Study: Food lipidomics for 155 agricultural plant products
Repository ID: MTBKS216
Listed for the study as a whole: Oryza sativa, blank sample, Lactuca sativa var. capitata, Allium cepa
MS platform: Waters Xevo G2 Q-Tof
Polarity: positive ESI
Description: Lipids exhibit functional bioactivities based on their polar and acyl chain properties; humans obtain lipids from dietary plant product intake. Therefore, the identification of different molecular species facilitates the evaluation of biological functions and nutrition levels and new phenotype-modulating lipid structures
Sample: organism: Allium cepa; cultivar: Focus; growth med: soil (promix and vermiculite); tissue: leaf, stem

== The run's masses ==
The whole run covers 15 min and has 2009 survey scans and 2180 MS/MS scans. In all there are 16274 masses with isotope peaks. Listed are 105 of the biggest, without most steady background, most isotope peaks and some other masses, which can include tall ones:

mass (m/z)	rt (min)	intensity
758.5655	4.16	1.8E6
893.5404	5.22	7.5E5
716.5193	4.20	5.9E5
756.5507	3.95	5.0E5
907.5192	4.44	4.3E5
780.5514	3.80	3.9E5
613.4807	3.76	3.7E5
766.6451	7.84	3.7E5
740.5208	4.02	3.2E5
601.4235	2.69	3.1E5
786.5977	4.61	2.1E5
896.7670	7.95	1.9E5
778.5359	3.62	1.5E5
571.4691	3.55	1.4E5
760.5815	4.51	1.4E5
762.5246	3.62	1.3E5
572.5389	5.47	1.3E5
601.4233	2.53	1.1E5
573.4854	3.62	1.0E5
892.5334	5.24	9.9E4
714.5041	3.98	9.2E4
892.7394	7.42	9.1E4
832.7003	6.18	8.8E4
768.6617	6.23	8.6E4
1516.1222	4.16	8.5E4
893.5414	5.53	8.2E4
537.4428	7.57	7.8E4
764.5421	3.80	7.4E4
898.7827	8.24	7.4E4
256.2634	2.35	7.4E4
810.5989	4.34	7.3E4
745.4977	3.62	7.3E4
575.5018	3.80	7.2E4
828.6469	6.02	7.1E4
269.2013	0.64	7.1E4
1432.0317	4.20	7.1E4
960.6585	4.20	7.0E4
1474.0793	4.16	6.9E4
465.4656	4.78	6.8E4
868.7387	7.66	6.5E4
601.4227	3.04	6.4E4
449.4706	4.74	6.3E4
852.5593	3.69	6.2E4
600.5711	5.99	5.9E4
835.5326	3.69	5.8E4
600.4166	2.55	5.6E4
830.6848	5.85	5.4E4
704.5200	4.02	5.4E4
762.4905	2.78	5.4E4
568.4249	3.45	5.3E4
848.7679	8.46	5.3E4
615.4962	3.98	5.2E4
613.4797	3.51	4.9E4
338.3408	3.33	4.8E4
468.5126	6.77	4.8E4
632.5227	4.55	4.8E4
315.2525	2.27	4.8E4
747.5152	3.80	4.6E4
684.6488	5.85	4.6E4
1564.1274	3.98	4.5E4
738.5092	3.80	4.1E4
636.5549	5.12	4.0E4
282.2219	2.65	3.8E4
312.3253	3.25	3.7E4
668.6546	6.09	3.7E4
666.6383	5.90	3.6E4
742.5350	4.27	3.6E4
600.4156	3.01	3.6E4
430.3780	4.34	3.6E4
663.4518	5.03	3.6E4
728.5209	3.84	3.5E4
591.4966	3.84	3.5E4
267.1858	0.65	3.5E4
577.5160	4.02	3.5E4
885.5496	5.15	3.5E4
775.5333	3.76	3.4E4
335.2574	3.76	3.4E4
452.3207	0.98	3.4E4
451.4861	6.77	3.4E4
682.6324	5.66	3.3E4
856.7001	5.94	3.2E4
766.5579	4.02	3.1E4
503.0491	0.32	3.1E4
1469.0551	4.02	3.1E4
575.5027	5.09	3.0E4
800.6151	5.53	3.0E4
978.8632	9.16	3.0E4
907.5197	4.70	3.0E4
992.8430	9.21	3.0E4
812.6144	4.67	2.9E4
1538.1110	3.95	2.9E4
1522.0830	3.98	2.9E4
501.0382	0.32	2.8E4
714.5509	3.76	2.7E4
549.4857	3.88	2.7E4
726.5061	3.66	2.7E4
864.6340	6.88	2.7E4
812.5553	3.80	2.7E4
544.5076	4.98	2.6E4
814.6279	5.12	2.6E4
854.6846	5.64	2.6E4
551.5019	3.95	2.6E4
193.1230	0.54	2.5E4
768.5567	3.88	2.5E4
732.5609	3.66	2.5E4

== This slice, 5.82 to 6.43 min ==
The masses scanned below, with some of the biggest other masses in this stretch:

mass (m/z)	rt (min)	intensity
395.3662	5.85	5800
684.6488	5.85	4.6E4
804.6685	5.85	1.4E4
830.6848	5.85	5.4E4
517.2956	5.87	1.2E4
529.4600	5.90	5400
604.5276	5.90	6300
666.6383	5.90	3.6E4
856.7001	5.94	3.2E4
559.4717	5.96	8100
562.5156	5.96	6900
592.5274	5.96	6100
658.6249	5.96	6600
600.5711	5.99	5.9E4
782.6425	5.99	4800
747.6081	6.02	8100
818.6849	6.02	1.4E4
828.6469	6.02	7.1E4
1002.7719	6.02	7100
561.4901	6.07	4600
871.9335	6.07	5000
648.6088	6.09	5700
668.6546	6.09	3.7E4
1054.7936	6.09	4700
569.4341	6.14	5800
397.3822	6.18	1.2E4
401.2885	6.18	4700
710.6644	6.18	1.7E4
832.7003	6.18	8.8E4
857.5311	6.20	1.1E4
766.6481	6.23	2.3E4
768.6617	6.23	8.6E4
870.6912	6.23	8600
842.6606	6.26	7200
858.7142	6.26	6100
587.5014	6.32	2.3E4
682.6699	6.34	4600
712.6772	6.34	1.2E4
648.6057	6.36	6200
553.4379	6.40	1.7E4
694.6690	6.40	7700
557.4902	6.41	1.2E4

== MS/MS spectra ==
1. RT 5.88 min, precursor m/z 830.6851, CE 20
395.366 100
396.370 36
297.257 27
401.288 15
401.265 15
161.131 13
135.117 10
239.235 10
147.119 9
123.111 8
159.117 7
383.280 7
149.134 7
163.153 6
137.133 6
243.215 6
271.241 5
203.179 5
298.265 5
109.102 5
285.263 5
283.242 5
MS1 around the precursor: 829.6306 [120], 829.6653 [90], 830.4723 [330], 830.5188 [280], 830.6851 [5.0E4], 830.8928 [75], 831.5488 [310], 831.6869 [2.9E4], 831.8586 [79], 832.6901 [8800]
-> Tentatively 16:0-Glc-Stigmasterol, CCCCCCCCCCCCCCCC(=O)OCC1OC(OC2CCC3(C)C(=CCC4C3CCC3(C)C(C(C)C=CC(CC)C(C)C)CCC43)C2)C(O)C(O)C1O or a related isomer (C51H88O7, [M+NH4]+). Class: Steroids and steroid derivatives.
Annotated peaks: 401.288 = C22H41O6+; 395.366 = C29H47+; 383.280 = C22H39O5+; 297.257 = C22H33+; 283.242 = C21H31+; 271.241 = C20H31+; 203.179 = C15H23+; 161.131 = C12H17+; 159.117 = C12H15+; 137.133 = C10H17+; 135.117 = C10H15+; 109.102 = C8H13+

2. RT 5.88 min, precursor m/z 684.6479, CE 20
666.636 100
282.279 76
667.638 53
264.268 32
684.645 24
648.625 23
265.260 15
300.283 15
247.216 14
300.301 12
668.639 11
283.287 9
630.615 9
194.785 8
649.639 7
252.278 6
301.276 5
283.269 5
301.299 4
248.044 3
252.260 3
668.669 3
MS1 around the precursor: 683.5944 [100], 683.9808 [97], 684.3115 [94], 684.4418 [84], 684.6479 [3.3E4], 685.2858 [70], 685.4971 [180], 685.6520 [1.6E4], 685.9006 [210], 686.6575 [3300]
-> Likely formula C42H85NO5 ([M+H]+, ion C42H86NO5+).
Annotated peaks: 684.645 = C42H86NO5+ (precursor); 666.636 = C42H84NO4+ (loss of H2O); 648.625 = C42H82NO3+ (loss of 2 H2O); 630.615 = C42H80NO2+ (loss of 3 H2O); 300.283 = C22H36+•; 282.279 = C18H36NO+; 264.268 = C18H34N+

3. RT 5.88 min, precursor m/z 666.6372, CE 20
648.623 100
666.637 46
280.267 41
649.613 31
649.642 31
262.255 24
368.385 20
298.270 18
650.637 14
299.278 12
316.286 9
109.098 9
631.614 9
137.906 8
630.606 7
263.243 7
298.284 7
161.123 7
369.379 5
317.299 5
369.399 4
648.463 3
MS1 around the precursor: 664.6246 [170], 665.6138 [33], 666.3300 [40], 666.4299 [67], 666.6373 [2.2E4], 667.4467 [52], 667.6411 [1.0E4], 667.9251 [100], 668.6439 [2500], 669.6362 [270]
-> Best ion formula, uncertain: C42H84NO4+. A better scan would help confirm this.

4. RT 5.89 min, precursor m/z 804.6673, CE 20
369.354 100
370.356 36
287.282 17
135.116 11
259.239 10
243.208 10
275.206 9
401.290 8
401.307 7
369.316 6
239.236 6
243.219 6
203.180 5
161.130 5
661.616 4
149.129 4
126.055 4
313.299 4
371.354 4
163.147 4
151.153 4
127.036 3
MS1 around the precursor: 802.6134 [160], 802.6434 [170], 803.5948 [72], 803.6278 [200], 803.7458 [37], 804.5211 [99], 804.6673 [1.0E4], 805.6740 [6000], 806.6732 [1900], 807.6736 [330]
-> [M+NH4]+ of C49H86O7; probably BBGL-I, CCCCCCCCCCCCCCCC(=O)OCC1OC(OC2CCC3(C)C(=CCC4C3CCC3(C)C(C(C)CCCC(C)C)CCC43)C2)C(O)C(O)C1O or a near isomer. Class: Steroids and steroid derivatives.
Annotated peaks: 401.307 = C26H41O3+; 401.290 = C22H41O6+; 369.354 = C27H45+; 369.316 = C26H41O+; 239.236 = C16H31O+; 203.180 = C15H23+; 135.116 = C10H15+
Structure candidates for C49H86O7 [M+NH4]+, most likely first: BBGL-I, CCCCCCCCCCCCCCCC(=O)OCC1OC(OC2CCC3(C)C(=CCC4C3CCC3(C)C(C(C)CCCC(C)C)CCC43)C2)C(O)C(O)C1O, p=0.50; CCCCCCCCCCCCCCCC(=O)OC1C(OC2CCC3(C)C(=CCC4C3CCC3(C)C(C(C)CCCC(C)C)CCC43)C2)OC(CO)C(O)C1O, p=0.12; CCCCCCCCCCCCCCCC(=O)OC1(C2CCC3(C)C(=CCC4C3CCC3(C)C(C(C)CCCC(C)C)CCC43)C2)OC(CO)C(O)C(O)C1O, p=0.08; CCCCCCCCCCCCCCCC(=O)OC1C(O)C(CO)OC(OC2CCC3(C)C(=CCC4C3CCC3(C)C(C(C)CCCC(C)C)CCC43)C2)C1O (in silico), p=0.03; CCCCCCCCCCCCCCCC(=O)OC1C(OC2CCC3(C)C(=CCC4C3CCC3(C)C(C(C)CCC(C)CC)CCC43)C2)OC(CO)C(O)C1O (in silico), p=0.03; none of these, p=0.24

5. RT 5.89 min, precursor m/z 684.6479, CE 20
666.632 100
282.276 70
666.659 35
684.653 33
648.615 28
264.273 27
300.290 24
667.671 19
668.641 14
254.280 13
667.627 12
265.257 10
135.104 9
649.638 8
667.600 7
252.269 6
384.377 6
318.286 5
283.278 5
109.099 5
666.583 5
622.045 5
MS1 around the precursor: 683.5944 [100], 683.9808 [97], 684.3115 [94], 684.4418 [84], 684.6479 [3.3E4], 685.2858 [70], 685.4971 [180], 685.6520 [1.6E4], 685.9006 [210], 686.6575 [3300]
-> The ion is C42H86NO5+.

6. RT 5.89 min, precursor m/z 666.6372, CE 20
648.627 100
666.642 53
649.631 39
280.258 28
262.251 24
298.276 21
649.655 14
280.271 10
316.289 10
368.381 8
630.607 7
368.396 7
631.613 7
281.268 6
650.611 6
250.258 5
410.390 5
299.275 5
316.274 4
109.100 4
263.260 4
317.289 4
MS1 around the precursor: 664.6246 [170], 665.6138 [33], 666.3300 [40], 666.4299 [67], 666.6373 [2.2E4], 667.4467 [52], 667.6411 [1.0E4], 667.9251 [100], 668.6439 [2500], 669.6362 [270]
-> The ion is C42H84NO4+. A better scan would help confirm this.

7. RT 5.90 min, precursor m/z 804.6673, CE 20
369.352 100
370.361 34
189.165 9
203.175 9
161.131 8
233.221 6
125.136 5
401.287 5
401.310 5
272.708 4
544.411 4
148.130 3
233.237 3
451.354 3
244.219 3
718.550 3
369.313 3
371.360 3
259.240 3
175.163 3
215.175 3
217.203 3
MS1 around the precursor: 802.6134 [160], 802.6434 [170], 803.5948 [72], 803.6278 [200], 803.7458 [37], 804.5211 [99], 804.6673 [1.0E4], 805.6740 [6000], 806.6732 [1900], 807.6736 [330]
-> Likely formula C49H86O7 ([M+NH4]+, ion C49H90NO7+). Class: Steroids and steroid derivatives.
Annotated peaks: 370.361 = C27H46+•; 369.352 = C27H45+; 189.165 = C14H21+

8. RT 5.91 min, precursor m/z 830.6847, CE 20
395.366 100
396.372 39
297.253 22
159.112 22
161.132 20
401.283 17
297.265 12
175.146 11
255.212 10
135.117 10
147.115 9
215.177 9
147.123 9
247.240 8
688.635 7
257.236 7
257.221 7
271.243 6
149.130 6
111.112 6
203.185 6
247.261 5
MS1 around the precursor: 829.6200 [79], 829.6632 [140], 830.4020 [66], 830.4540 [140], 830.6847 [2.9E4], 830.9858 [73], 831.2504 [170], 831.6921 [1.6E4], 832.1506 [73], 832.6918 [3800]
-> Tentatively CCCCCCCCCCCCCCCCC(=O)OCC1OC(OC2CCC3(C)C(=CCC4C3CCC3(C)C(C(C)C=CC(C)C(C)C)CCC43)C2)C(O)C(O)C1O or a related isomer (C51H88O7, [M+NH4]+). Class: Steroids and steroid derivatives.
Annotated peaks: 401.283 = C29H37O+; 395.366 = C29H47+; 271.243 = C20H31+; 255.212 = C19H27+; 247.240 = C18H31+; 161.132 = C12H17+; 135.117 = C10H15+

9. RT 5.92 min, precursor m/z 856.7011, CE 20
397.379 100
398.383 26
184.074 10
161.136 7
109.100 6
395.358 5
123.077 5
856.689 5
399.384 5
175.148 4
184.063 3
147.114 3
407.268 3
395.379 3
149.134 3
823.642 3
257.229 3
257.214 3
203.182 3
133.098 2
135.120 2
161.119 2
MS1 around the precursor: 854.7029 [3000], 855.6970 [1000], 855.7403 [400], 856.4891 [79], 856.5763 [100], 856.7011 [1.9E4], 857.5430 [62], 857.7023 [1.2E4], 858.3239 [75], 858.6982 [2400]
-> The ion is C53H94NO7+. A better scan would help confirm this.

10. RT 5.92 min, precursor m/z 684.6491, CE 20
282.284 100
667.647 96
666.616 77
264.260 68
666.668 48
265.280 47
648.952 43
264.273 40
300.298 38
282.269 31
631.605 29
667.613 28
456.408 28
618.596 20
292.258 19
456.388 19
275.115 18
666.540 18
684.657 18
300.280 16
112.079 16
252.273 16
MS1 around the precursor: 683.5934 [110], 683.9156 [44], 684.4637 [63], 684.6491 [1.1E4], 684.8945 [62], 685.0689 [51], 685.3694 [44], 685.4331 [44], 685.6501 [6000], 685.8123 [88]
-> Best ion formula, uncertain: C42H86NO5+. Much of the strong signal is not assigned to this ion.

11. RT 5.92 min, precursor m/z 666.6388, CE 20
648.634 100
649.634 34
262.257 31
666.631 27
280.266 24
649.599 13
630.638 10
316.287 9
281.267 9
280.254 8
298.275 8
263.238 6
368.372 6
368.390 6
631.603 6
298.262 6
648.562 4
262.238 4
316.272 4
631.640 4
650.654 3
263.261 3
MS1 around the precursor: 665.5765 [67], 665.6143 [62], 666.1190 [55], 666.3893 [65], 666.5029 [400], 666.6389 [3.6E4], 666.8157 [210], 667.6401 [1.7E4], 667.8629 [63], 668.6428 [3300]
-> Probably Cer 42:1;O3, C42H83NO4, as [M+H]+. A better scan would help confirm this.
Annotated peaks: 648.634 = C42H82NO3+ (loss of H2O); 631.603 = C42H79O3+ (loss of H2O + NH3); 368.390 = C24H50NO+; 298.275 = C18H36NO2+; 263.238 = C18H31O+; 262.238 = C14H32NO3+

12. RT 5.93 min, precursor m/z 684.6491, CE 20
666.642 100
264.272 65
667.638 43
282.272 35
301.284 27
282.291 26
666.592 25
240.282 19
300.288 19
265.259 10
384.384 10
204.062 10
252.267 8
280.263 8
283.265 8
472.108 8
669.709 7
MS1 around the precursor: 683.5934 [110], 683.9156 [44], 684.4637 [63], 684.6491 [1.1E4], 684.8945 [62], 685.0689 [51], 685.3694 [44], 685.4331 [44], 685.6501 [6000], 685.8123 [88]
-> Tentatively the lipid Cer 42:0;O4 (C42H85NO5, [M+H]+). Much of the strong signal is not assigned to this ion.

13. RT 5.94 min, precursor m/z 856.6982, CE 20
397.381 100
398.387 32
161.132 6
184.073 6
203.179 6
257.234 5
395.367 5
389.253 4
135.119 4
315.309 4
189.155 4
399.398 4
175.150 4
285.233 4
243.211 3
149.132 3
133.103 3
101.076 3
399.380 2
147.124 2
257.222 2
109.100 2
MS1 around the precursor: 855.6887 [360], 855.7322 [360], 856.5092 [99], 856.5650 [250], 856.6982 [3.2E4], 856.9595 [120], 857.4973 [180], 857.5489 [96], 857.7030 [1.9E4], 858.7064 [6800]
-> Tentatively CCCCCC=CCC=CCCCCCCCC(=O)OCC1OC(OC2CCC3(C)C(=CCC4C3CCC3(C)C(C(C)CCC(CC)C(C)C)CCC43)C2)C(O)C(O)C1O or a related isomer (C53H90O7, [M+NH4]+). Class: Steroids and steroid derivatives.
Annotated peaks: 397.381 = C29H49+; 395.367 = C29H47+; 389.253 = C20H37O7+; 203.179 = C15H23+; 161.132 = C12H17+

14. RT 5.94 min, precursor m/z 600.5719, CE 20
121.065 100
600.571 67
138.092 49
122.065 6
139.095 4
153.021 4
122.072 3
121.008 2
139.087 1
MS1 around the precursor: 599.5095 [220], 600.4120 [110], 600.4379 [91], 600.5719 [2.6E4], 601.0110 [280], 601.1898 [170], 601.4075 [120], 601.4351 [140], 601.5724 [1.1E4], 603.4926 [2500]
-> Tentatively N-[2-(4-hydroxyphenyl)ethyl]dotriacontanamide, CCCCCCCCCCCCCCCCCCCCCCCCCCCCCCCC(=O)NCCc1ccc(O)cc1 or a related isomer (C40H73NO2, [M+H]+). Class: Phenols.
Annotated peaks: 600.571 = C40H74NO2+ (precursor); 138.092 = C8H12NO+; 121.065 = C8H9O+

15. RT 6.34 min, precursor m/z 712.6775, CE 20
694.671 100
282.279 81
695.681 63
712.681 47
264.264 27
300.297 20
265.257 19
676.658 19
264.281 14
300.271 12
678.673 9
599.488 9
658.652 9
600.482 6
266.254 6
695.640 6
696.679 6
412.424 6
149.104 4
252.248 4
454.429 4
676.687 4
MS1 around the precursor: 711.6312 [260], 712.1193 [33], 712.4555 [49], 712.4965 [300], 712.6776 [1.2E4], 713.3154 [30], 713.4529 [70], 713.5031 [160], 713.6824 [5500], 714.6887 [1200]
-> Likely formula C44H89NO5 ([M+H]+, ion C44H90NO5+).
Annotated peaks: 712.681 = C44H90NO5+ (precursor); 694.671 = C44H88NO4+ (loss of H2O); 676.658 = C44H86NO3+ (loss of 2 H2O); 658.652 = C44H84NO2+ (loss of 3 H2O); 454.429 = C28H56NO3+; 282.279 = C18H36NO+

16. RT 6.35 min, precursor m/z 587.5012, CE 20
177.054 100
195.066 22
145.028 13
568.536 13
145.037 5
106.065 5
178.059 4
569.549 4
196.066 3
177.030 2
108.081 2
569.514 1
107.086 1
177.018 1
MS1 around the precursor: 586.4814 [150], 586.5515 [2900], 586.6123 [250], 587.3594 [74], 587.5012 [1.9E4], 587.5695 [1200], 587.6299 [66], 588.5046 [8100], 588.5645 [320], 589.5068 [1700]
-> The ion is C38H67O4+. Class: Cinnamic acids and derivatives.
Annotated peaks: 195.066 = C10H11O4+; 177.054 = C10H9O3+; 145.028 = C9H5O2+

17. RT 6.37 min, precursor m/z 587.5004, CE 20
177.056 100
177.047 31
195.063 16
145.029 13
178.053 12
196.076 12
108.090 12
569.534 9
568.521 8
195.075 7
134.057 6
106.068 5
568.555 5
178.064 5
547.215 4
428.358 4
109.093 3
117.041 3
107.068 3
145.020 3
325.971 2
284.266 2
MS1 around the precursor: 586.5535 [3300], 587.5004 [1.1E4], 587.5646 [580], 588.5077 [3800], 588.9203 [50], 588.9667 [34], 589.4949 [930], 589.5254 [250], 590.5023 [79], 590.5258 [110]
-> The ion is C38H67O4+. A better scan would help confirm this. Much of the strong signal is not assigned to this ion.

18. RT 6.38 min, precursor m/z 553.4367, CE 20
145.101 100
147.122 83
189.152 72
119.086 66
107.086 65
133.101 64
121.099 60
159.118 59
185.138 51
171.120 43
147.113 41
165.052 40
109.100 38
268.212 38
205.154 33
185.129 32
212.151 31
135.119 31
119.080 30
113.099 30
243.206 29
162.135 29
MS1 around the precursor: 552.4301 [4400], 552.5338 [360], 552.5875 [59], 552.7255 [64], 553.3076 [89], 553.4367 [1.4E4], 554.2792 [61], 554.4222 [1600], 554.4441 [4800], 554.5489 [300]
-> Best ion formula, uncertain: C40H57O+. A better scan would help confirm this. Much of the strong signal is not assigned to this ion.

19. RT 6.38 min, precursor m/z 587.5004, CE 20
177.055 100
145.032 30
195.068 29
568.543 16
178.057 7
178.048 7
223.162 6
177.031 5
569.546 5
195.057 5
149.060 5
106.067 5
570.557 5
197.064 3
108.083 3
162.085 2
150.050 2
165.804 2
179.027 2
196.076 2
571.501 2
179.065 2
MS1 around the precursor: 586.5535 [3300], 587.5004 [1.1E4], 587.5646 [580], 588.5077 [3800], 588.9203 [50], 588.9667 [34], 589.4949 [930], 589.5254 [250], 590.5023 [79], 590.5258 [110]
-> Best ion formula, uncertain: C38H67O4+. A better scan would help confirm this.
Annotated peaks: 177.055 = C10H9O3+; 149.060 = C9H9O2+

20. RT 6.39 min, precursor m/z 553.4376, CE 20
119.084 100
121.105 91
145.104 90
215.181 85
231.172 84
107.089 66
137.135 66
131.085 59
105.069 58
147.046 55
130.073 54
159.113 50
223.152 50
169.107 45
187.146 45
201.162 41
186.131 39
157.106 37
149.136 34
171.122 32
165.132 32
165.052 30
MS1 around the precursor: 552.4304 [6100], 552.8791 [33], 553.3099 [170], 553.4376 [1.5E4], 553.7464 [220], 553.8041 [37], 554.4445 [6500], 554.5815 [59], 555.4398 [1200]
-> Best ion formula, uncertain: C40H57O+. A better scan would help confirm this. Much of the strong signal is not assigned to this ion.

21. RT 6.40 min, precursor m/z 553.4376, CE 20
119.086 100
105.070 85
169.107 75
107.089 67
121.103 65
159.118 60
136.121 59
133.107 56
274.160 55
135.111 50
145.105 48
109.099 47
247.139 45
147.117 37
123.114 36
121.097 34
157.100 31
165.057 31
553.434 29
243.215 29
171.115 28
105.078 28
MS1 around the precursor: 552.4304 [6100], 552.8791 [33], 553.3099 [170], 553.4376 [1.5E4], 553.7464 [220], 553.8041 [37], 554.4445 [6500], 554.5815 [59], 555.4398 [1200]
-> The ion is C40H57O+. A better scan would help confirm this. Much of the strong signal is not assigned to this ion.

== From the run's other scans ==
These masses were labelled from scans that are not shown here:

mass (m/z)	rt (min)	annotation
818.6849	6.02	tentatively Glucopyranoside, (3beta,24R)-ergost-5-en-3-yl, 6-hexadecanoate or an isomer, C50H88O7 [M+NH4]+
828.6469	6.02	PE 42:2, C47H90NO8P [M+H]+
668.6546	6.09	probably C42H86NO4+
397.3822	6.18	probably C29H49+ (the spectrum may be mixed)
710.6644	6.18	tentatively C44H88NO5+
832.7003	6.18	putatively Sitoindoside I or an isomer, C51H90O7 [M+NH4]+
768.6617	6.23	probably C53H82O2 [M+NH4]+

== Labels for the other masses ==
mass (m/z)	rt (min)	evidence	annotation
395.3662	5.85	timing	probably an in-source fragment of the molecule that gives 830.6848 (tentatively 16:0-Glc-Stigmasterol or an isomer)
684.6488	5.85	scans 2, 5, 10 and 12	tentatively Cer 42:0;O4, C42H85NO5 [M+H]+ (the spectrum may be mixed)
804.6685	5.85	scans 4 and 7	likely BBGL-I or an isomer, C49H86O7 [M+NH4]+
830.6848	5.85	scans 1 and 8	tentatively 16:0-Glc-Stigmasterol or an isomer, C51H88O7 [M+NH4]+
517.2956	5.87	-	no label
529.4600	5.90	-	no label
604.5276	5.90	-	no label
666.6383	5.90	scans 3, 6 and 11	likely Cer 42:1;O3, C42H83NO4 [M+H]+
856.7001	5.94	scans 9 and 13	tentatively CCCCCC=CCC=CCCCCCCCC(=O)OCC1OC(OC2CCC3(C)C(=CCC4C3CCC3(C)C(C(C)CCC(CC)C(C)C)CCC43)C2)C(O)C(O)C1O or an isomer, C53H90O7 [M+NH4]+
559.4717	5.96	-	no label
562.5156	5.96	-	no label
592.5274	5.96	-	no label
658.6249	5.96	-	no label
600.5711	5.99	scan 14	tentatively N-[2-(4-hydroxyphenyl)ethyl]dotriacontanamide or an isomer, C40H73NO2 [M+H]+
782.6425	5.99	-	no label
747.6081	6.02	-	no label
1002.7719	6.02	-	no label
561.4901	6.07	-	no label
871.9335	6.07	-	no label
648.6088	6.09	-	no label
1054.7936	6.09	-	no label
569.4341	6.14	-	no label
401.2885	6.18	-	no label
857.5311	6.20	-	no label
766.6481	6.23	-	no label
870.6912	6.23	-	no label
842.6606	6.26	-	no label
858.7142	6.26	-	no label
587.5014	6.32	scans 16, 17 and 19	C38H67O4+
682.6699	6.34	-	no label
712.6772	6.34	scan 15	probably C44H89NO5 [M+H]+
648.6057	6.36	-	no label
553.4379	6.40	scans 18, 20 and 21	tentatively C40H57O+ (the spectrum may be mixed)
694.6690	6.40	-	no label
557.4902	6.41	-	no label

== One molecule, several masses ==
- At 5.85 min, 2 masses probably come from one molecule, tentatively 16:0-Glc-Stigmasterol or an isomer (C51H88O7): 830.6848 [M+NH4]+ and 395.3662 fragment.